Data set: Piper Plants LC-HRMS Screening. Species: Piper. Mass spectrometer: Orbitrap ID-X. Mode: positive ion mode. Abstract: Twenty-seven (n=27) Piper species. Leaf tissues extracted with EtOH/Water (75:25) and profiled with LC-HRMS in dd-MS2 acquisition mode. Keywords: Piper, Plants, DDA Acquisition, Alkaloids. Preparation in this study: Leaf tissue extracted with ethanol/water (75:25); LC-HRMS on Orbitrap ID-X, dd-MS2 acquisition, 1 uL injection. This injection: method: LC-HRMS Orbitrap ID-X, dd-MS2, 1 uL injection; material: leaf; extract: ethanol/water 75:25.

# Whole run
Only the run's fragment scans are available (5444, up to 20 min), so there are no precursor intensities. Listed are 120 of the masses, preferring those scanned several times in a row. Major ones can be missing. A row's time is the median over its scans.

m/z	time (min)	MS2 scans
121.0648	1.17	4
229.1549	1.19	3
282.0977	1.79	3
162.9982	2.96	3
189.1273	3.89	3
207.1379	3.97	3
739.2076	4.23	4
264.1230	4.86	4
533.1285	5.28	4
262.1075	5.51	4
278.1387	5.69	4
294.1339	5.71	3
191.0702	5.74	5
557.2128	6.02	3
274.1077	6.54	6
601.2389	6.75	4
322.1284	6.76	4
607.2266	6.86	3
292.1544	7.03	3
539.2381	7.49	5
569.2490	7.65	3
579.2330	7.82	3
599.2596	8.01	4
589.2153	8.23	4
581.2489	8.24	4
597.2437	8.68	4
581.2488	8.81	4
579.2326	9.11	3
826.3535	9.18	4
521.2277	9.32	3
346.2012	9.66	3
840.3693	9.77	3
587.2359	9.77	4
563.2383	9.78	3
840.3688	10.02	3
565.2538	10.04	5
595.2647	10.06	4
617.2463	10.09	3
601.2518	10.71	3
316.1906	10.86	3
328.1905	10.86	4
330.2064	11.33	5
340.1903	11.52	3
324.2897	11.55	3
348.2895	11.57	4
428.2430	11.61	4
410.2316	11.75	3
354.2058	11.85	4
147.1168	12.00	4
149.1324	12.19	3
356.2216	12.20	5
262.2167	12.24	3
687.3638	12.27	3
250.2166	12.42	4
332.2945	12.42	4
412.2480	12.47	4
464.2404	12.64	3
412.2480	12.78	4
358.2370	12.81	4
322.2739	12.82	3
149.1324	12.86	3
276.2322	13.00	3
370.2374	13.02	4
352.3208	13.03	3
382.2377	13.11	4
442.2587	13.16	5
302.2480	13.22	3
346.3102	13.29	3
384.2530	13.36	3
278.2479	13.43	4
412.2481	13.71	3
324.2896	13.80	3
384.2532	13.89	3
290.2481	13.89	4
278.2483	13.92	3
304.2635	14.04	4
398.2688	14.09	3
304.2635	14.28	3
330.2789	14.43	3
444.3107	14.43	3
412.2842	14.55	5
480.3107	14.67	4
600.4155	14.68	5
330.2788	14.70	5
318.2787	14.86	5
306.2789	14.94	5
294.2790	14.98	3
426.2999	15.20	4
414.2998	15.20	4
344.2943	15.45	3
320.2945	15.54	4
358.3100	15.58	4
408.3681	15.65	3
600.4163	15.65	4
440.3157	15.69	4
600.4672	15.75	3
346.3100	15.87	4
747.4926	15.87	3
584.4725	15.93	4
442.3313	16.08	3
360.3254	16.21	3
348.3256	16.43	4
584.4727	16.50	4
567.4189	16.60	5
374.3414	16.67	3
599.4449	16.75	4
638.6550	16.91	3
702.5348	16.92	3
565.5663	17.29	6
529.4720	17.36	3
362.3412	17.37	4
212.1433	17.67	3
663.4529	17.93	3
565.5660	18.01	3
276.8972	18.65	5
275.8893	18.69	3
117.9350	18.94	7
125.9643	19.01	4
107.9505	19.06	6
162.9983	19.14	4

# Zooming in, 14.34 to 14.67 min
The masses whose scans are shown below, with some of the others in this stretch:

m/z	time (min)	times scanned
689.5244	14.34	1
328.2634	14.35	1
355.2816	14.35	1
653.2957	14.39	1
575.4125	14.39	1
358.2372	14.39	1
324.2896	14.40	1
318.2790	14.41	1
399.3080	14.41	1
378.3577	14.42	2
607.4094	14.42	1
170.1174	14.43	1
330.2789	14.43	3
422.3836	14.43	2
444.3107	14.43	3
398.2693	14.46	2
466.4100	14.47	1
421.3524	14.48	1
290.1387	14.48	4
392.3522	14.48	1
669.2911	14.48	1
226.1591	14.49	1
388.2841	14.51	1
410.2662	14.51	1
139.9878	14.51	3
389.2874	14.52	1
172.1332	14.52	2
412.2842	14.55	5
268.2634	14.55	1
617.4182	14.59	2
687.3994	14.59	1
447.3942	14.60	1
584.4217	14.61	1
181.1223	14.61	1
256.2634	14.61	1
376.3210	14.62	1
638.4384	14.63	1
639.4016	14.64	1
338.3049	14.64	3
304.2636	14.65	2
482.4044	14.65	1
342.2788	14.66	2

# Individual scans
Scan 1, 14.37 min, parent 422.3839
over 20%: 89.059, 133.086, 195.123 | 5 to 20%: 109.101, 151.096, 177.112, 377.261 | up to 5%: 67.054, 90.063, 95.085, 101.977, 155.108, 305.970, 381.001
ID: Likely formula C23H48O5 ([M+NH4]+, ion C23H52NO5+). Likely class: Organooxygen compounds.
Chance of each structure for C23H48O5 [M+NH4]+: 2-[2-[2-(2-pentadecoxyethoxy)ethoxy]ethoxy]ethanol, CCCCCCCCCCCCCCCOCCOCCOCCOCCO, p=0.52; none of these, p=0.48
Peak assignments: 67.054: C5H7+; 109.101: C8H13+; 151.096: C6H15O4+; 195.123: C8H19O5+

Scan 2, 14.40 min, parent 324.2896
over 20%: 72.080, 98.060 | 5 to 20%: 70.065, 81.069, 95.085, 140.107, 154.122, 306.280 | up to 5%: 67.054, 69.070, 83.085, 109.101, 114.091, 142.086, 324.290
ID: Tentatively the lipid FA 16:1;O amide of pyrrolidine (C20H37NO2, [M+H]+).
Peak assignments: 67.054: C5H7+; 70.065: C4H8N+; 72.080: C4H10N+; 81.069: C6H9+; 95.085: C7H11+; 98.060: C5H8NO+; 114.091: C6H12NO+; 140.107: C8H14NO+; 154.122: C9H16NO+; 306.280: C20H36NO+ loss of H2O; 324.290: precursor

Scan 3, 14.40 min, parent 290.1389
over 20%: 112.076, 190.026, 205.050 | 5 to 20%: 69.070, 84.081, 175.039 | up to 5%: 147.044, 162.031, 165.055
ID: [M+H]+ of C16H19NO4; a weak lead is COc1cc2c(cc1C=CC(=O)N1CCCCC1)OCO2 or something close to it.
Chance of each structure for C16H19NO4 [M+H]+: COc1cc2c(cc1C=CC(=O)N1CCCCC1)OCO2, p=0.40; COc1cc(C=CC(=O)N2CCCCC2)cc2c1OCO2, p=0.04; none of these, p=0.56
Peak assignments: 69.070: C5H9+; 84.081: C5H10N+; 112.076: C6H10NO+; 147.044: C9H7O2+; 175.039: C10H7O3+; 190.026: C10H6O4+•; 205.050: C11H9O4+ loss of C5H11N

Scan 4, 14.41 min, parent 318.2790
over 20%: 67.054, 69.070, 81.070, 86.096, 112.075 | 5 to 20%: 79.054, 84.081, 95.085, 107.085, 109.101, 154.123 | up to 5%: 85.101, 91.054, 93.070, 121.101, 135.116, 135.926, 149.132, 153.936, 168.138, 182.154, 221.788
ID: The ion is C21H36NO+. Likely class: Piperidines.
Peak assignments: 67.054: C5H7+; 69.070: C5H9+; 79.054: C6H7+; 81.070: C6H9+; 84.081: C5H10N+; 86.096: C5H12N+; 93.070: C7H9+; 95.085: C7H11+; 107.085: C8H11+; 109.101: C8H13+; 112.075: C6H10NO+; 135.116: C10H15+; 154.123: C9H16NO+; 168.138: C10H18NO+

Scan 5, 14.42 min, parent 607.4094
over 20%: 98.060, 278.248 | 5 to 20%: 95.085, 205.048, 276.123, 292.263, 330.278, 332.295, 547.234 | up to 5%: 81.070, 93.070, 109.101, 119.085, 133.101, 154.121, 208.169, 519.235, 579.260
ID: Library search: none. Formula: undetermined. By mass alone: 98.060 C5H8NO+, 95.085 C7H11+.

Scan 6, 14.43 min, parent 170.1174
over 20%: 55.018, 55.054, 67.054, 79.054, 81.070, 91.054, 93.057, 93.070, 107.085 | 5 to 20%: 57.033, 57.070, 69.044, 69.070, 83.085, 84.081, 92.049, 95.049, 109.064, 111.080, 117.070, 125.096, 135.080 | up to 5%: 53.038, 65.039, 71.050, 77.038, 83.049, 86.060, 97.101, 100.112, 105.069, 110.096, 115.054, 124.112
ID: The ion is C9H16NO2+.
Peak assignments: 55.018: C3H3O+; 55.054: C4H7+; 57.033: C3H5O+; 57.070: C4H9+; 67.054: C5H7+; 69.070: C5H9+; 77.038: C6H5+; 79.054: C6H7+ loss of C3H9NO2; 81.070: C6H9+ loss of C3H7NO2; 83.049: C5H7O+ loss of C4H9NO; 83.085: C6H11+ loss of C3H5NO2; 84.081: C5H10N+ loss of C4H6O2; 91.054: C7H7+; 92.049: C6H6N+; 93.057: C6H7N+•; 93.070: C7H9+ loss of C2H7NO2; 95.049: C6H7O+ loss of C3H9NO; 97.101: C7H13+ loss of C2H3NO2; 107.085: C8H11+ loss of CH5NO2; 109.064: C7H9O+ loss of C2H7NO; 111.080: C7H11O+ loss of C2H5NO; 117.070: C9H9+ loss of 2 H2O + NH3; 125.096: C8H13O+ loss of CH3NO; 135.080: C9H11O+ loss of H2O + NH3

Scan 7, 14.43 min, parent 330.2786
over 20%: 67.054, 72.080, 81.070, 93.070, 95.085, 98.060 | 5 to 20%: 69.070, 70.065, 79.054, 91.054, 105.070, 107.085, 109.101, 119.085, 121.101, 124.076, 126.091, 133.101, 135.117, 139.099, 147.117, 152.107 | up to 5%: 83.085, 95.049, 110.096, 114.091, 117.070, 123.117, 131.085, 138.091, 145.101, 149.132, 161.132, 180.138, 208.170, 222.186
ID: Tentatively the lipid FA 18:4 amide of pyrrolidine (C22H35NO, [M+H]+).
Peak assignments: 67.054: C5H7+; 69.070: C5H9+; 70.065: C4H8N+; 72.080: C4H10N+; 79.054: C6H7+; 81.070: C6H9+; 91.054: C7H7+; 93.070: C7H9+; 95.085: C7H11+; 98.060: C5H8NO+; 105.070: C8H9+; 107.085: C8H11+; 109.101: C8H13+; 119.085: C9H11+; 121.101: C9H13+; 124.076: C7H10NO+; 126.091: C7H12NO+; 133.101: C10H13+; 135.117: C10H15+; 147.117: C11H15+; 152.107: C9H14NO+

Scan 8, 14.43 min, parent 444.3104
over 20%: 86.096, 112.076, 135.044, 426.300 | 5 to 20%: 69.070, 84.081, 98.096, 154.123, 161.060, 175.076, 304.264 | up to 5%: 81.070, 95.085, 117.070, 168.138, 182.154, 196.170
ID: The ion is C27H42NO4+. Likely class: Benzodioxoles.
Peak assignments: 69.070: C5H9+; 84.081: C5H10N+; 86.096: C5H12N+; 98.096: C6H12N+; 112.076: C6H10NO+; 135.044: C8H7O2+; 154.123: C9H16NO+; 161.060: C10H9O2+; 175.076: C11H11O2+; 304.264: C20H34NO+; 426.300: C27H40NO3+ loss of H2O

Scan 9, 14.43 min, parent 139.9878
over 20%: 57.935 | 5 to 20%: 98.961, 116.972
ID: Likely inorganic or metal-containing ion.

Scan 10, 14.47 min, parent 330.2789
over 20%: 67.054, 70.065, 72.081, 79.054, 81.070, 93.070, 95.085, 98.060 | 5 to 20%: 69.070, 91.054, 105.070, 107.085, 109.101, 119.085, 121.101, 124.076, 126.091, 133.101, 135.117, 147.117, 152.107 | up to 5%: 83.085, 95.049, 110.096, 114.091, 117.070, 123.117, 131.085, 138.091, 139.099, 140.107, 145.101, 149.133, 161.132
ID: The ion is C22H36NO+. Likely class: Pyrrolidines.
Peak assignments: 67.054: C5H7+; 69.070: C5H9+; 70.065: C4H8N+; 72.081: C4H10N+; 79.054: C6H7+; 81.070: C6H9+; 91.054: C7H7+; 93.070: C7H9+; 95.085: C7H11+; 98.060: C5H8NO+; 105.070: C8H9+; 107.085: C8H11+; 109.101: C8H13+; 119.085: C9H11+; 121.101: C9H13+; 124.076: C7H10NO+; 126.091: C7H12NO+; 133.101: C10H13+; 135.117: C10H15+; 147.117: C11H15+; 152.107: C9H14NO+

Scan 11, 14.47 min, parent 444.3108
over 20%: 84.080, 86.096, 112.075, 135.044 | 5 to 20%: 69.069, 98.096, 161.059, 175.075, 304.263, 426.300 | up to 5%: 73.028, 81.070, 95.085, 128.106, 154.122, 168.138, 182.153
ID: The ion is C27H42NO4+. Likely class: Benzodioxoles.
Peak assignments: 69.069: C5H9+; 84.080: C5H10N+; 86.096: C5H12N+; 98.096: C6H12N+; 112.075: C6H10NO+; 135.044: C8H7O2+; 154.122: C9H16NO+; 161.059: C10H9O2+; 168.138: C10H18NO+; 175.075: C11H11O2+; 304.263: C20H34NO+; 426.300: C27H40NO3+ loss of H2O

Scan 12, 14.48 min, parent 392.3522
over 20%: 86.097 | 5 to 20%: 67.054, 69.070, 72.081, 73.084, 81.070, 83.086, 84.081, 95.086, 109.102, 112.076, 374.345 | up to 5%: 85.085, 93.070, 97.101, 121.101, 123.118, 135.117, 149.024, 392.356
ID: Tentatively the lipid FA 20:2;O amide of piperidine (C25H45NO2, [M+H]+).
Peak assignments: 67.054: C5H7+; 69.070: C5H9+; 72.081: C4H10N+; 81.070: C6H9+; 83.086: C6H11+; 84.081: C5H10N+; 86.097: C5H12N+; 95.086: C7H11+; 97.101: C7H13+; 109.102: C8H13+; 112.076: C6H10NO+

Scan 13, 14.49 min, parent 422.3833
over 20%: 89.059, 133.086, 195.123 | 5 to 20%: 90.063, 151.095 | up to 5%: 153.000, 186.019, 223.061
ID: Likely formula C23H48O5 ([M+NH4]+, ion C23H52NO5+).
Chance of each structure for C23H48O5 [M+NH4]+: 2-[2-[2-(2-pentadecoxyethoxy)ethoxy]ethoxy]ethanol, CCCCCCCCCCCCCCCOCCOCCOCCOCCO, p=0.48; none of these, p=0.52
Peak assignments: 151.095: C6H15O4+; 195.123: C8H19O5+

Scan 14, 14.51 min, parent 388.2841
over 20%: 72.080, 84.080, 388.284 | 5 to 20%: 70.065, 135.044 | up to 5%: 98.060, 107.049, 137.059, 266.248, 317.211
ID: [M+H]+ of C24H37NO3; a weak lead is 13-(1,3-benzodioxol-5-yl)-1-pyrrolidin-1-yltridecan-1-one, O=C(CCCCCCCCCCCCc1ccc2c(c1)OCO2)N1CCCC1 or something close to it.
Peak assignments: 70.065: C4H8N+; 72.080: C4H10N+; 84.080: C5H10N+; 135.044: C8H7O2+; 388.284: precursor

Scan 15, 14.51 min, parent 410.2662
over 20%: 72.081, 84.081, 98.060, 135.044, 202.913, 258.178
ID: Comes out with scan 14, and the two masses fit one molecule, C24H37NO3, as [M+H]+ there and [M+Na]+ here. That would make the ion C24H37NNaO3+.
Peak assignments: 72.081: C4H10N+; 84.081: C5H10N+; 98.060: C5H8NO+; 135.044: C8H7O2+

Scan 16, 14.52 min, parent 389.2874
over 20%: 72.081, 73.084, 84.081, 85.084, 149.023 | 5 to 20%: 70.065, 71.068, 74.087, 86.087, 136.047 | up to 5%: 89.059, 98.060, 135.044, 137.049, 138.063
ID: Likely formula C24H37NO3 ([M+H]+, ion C24H38NO3+). What was isolated is the M+1 isotope of that ion.

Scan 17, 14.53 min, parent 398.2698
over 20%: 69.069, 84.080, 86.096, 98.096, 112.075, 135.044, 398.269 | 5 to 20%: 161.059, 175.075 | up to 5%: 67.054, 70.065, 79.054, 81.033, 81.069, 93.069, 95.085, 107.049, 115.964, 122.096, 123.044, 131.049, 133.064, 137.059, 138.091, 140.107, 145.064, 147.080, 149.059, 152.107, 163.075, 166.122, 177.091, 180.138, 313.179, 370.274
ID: The ion is C25H36NO3+. Likely class: Benzodioxoles. May be an in-source fragment.
Peak assignments: 67.054: C5H7+; 69.069: C5H9+; 81.069: C6H9+; 84.080: C5H10N+; 86.096: C5H12N+; 98.096: C6H12N+; 112.075: C6H10NO+; 122.096: C8H12N+; 135.044: C8H7O2+; 140.107: C8H14NO+; 161.059: C10H9O2+; 163.075: C10H11O2+; 166.122: C10H16NO+; 175.075: C11H11O2+; 177.091: C11H13O2+; 398.269: precursor

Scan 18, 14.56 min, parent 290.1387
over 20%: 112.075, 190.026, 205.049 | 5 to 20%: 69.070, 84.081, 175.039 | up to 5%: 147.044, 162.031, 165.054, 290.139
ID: [M+H]+ of C16H19NO4; a weak lead is COc1cc2c(cc1C=CC(=O)N1CCCCC1)OCO2 or something close to it.
Chance of each structure for C16H19NO4 [M+H]+: COc1cc2c(cc1C=CC(=O)N1CCCCC1)OCO2, p=0.40; COc1cc(C=CC(=O)N2CCCCC2)cc2c1OCO2, p=0.04; none of these, p=0.56
Peak assignments: 69.070: C5H9+; 84.081: C5H10N+; 112.075: C6H10NO+; 147.044: C9H7O2+; 175.039: C10H7O3+; 190.026: C10H6O4+•; 205.049: C11H9O4+ loss of C5H11N; 290.139: precursor

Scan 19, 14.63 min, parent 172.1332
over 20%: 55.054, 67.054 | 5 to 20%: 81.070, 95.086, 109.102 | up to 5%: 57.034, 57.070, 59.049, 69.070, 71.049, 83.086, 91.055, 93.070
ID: The ion is C9H18NO2+.
Peak assignments: 55.054: C4H7+; 67.054: C5H7+; 81.070: C6H9+ loss of C3H9NO2; 95.086: C7H11+ loss of C2H7NO2; 109.102: C8H13+ loss of CH5NO2

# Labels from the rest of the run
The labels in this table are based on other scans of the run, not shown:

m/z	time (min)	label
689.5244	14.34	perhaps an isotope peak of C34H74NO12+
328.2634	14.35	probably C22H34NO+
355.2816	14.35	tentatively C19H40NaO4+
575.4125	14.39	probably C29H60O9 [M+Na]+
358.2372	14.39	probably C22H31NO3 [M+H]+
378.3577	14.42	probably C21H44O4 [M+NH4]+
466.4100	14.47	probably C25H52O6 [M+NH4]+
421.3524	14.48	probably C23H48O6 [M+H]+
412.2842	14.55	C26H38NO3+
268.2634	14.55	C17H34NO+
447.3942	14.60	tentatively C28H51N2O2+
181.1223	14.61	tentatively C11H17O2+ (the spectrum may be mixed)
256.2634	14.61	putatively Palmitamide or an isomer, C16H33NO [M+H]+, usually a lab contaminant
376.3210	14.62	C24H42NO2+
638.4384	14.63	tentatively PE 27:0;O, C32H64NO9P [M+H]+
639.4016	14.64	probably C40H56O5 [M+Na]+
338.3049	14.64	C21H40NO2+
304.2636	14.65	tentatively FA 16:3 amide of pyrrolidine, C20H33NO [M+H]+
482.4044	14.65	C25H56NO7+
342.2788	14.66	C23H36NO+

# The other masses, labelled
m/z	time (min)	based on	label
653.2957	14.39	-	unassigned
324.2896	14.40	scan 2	tentatively FA 16:1;O amide of pyrrolidine, C20H37NO2 [M+H]+
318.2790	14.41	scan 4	C21H36NO+
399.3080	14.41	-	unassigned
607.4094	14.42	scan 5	unassigned
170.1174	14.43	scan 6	C9H16NO2+
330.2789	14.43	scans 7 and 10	tentatively FA 18:4 amide of pyrrolidine, C22H35NO [M+H]+
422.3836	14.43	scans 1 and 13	probably C23H48O5 [M+NH4]+
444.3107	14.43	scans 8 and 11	C27H42NO4+
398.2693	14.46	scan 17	C25H36NO3+
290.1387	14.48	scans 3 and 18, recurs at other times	tentatively COc1cc2c(cc1C=CC(=O)N1CCCCC1)OCO2 or an isomer, C16H19NO4 [M+H]+ (perhaps background, or a peak's tail)
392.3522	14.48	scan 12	tentatively FA 20:2;O amide of piperidine, C25H45NO2 [M+H]+
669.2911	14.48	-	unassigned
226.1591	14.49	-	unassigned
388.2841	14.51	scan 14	tentatively 13-(1,3-benzodioxol-5-yl)-1-pyrrolidin-1-yltridecan-1-one or an isomer, C24H37NO3 [M+H]+
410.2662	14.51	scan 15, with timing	probably [M+Na]+ of the molecule that gives 388.2841 (C24H37NO3)
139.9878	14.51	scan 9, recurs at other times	probably an inorganic or metal-containing ion (perhaps background, or a peak's tail)
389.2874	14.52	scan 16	perhaps an isotope peak of C24H38NO3+
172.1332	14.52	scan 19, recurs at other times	C9H18NO2+ (perhaps background, or a peak's tail)
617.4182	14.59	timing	probably [M+H]+ of the molecule that gives 639.4016 (C40H56O5)
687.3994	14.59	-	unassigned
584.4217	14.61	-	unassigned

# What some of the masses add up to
- At 14.51 min, 2 masses probably come from one molecule, tentatively 13-(1,3-benzodioxol-5-yl)-1-pyrrolidin-1-yltridecan-1-one or an isomer (C24H37NO3): 388.2841 [M+H]+ and 410.2662 [M+Na]+.
- At 14.64 min, 2 masses probably come from one molecule, C40H56O5: 639.4016 [M+Na]+ and 617.4182 [M+H]+.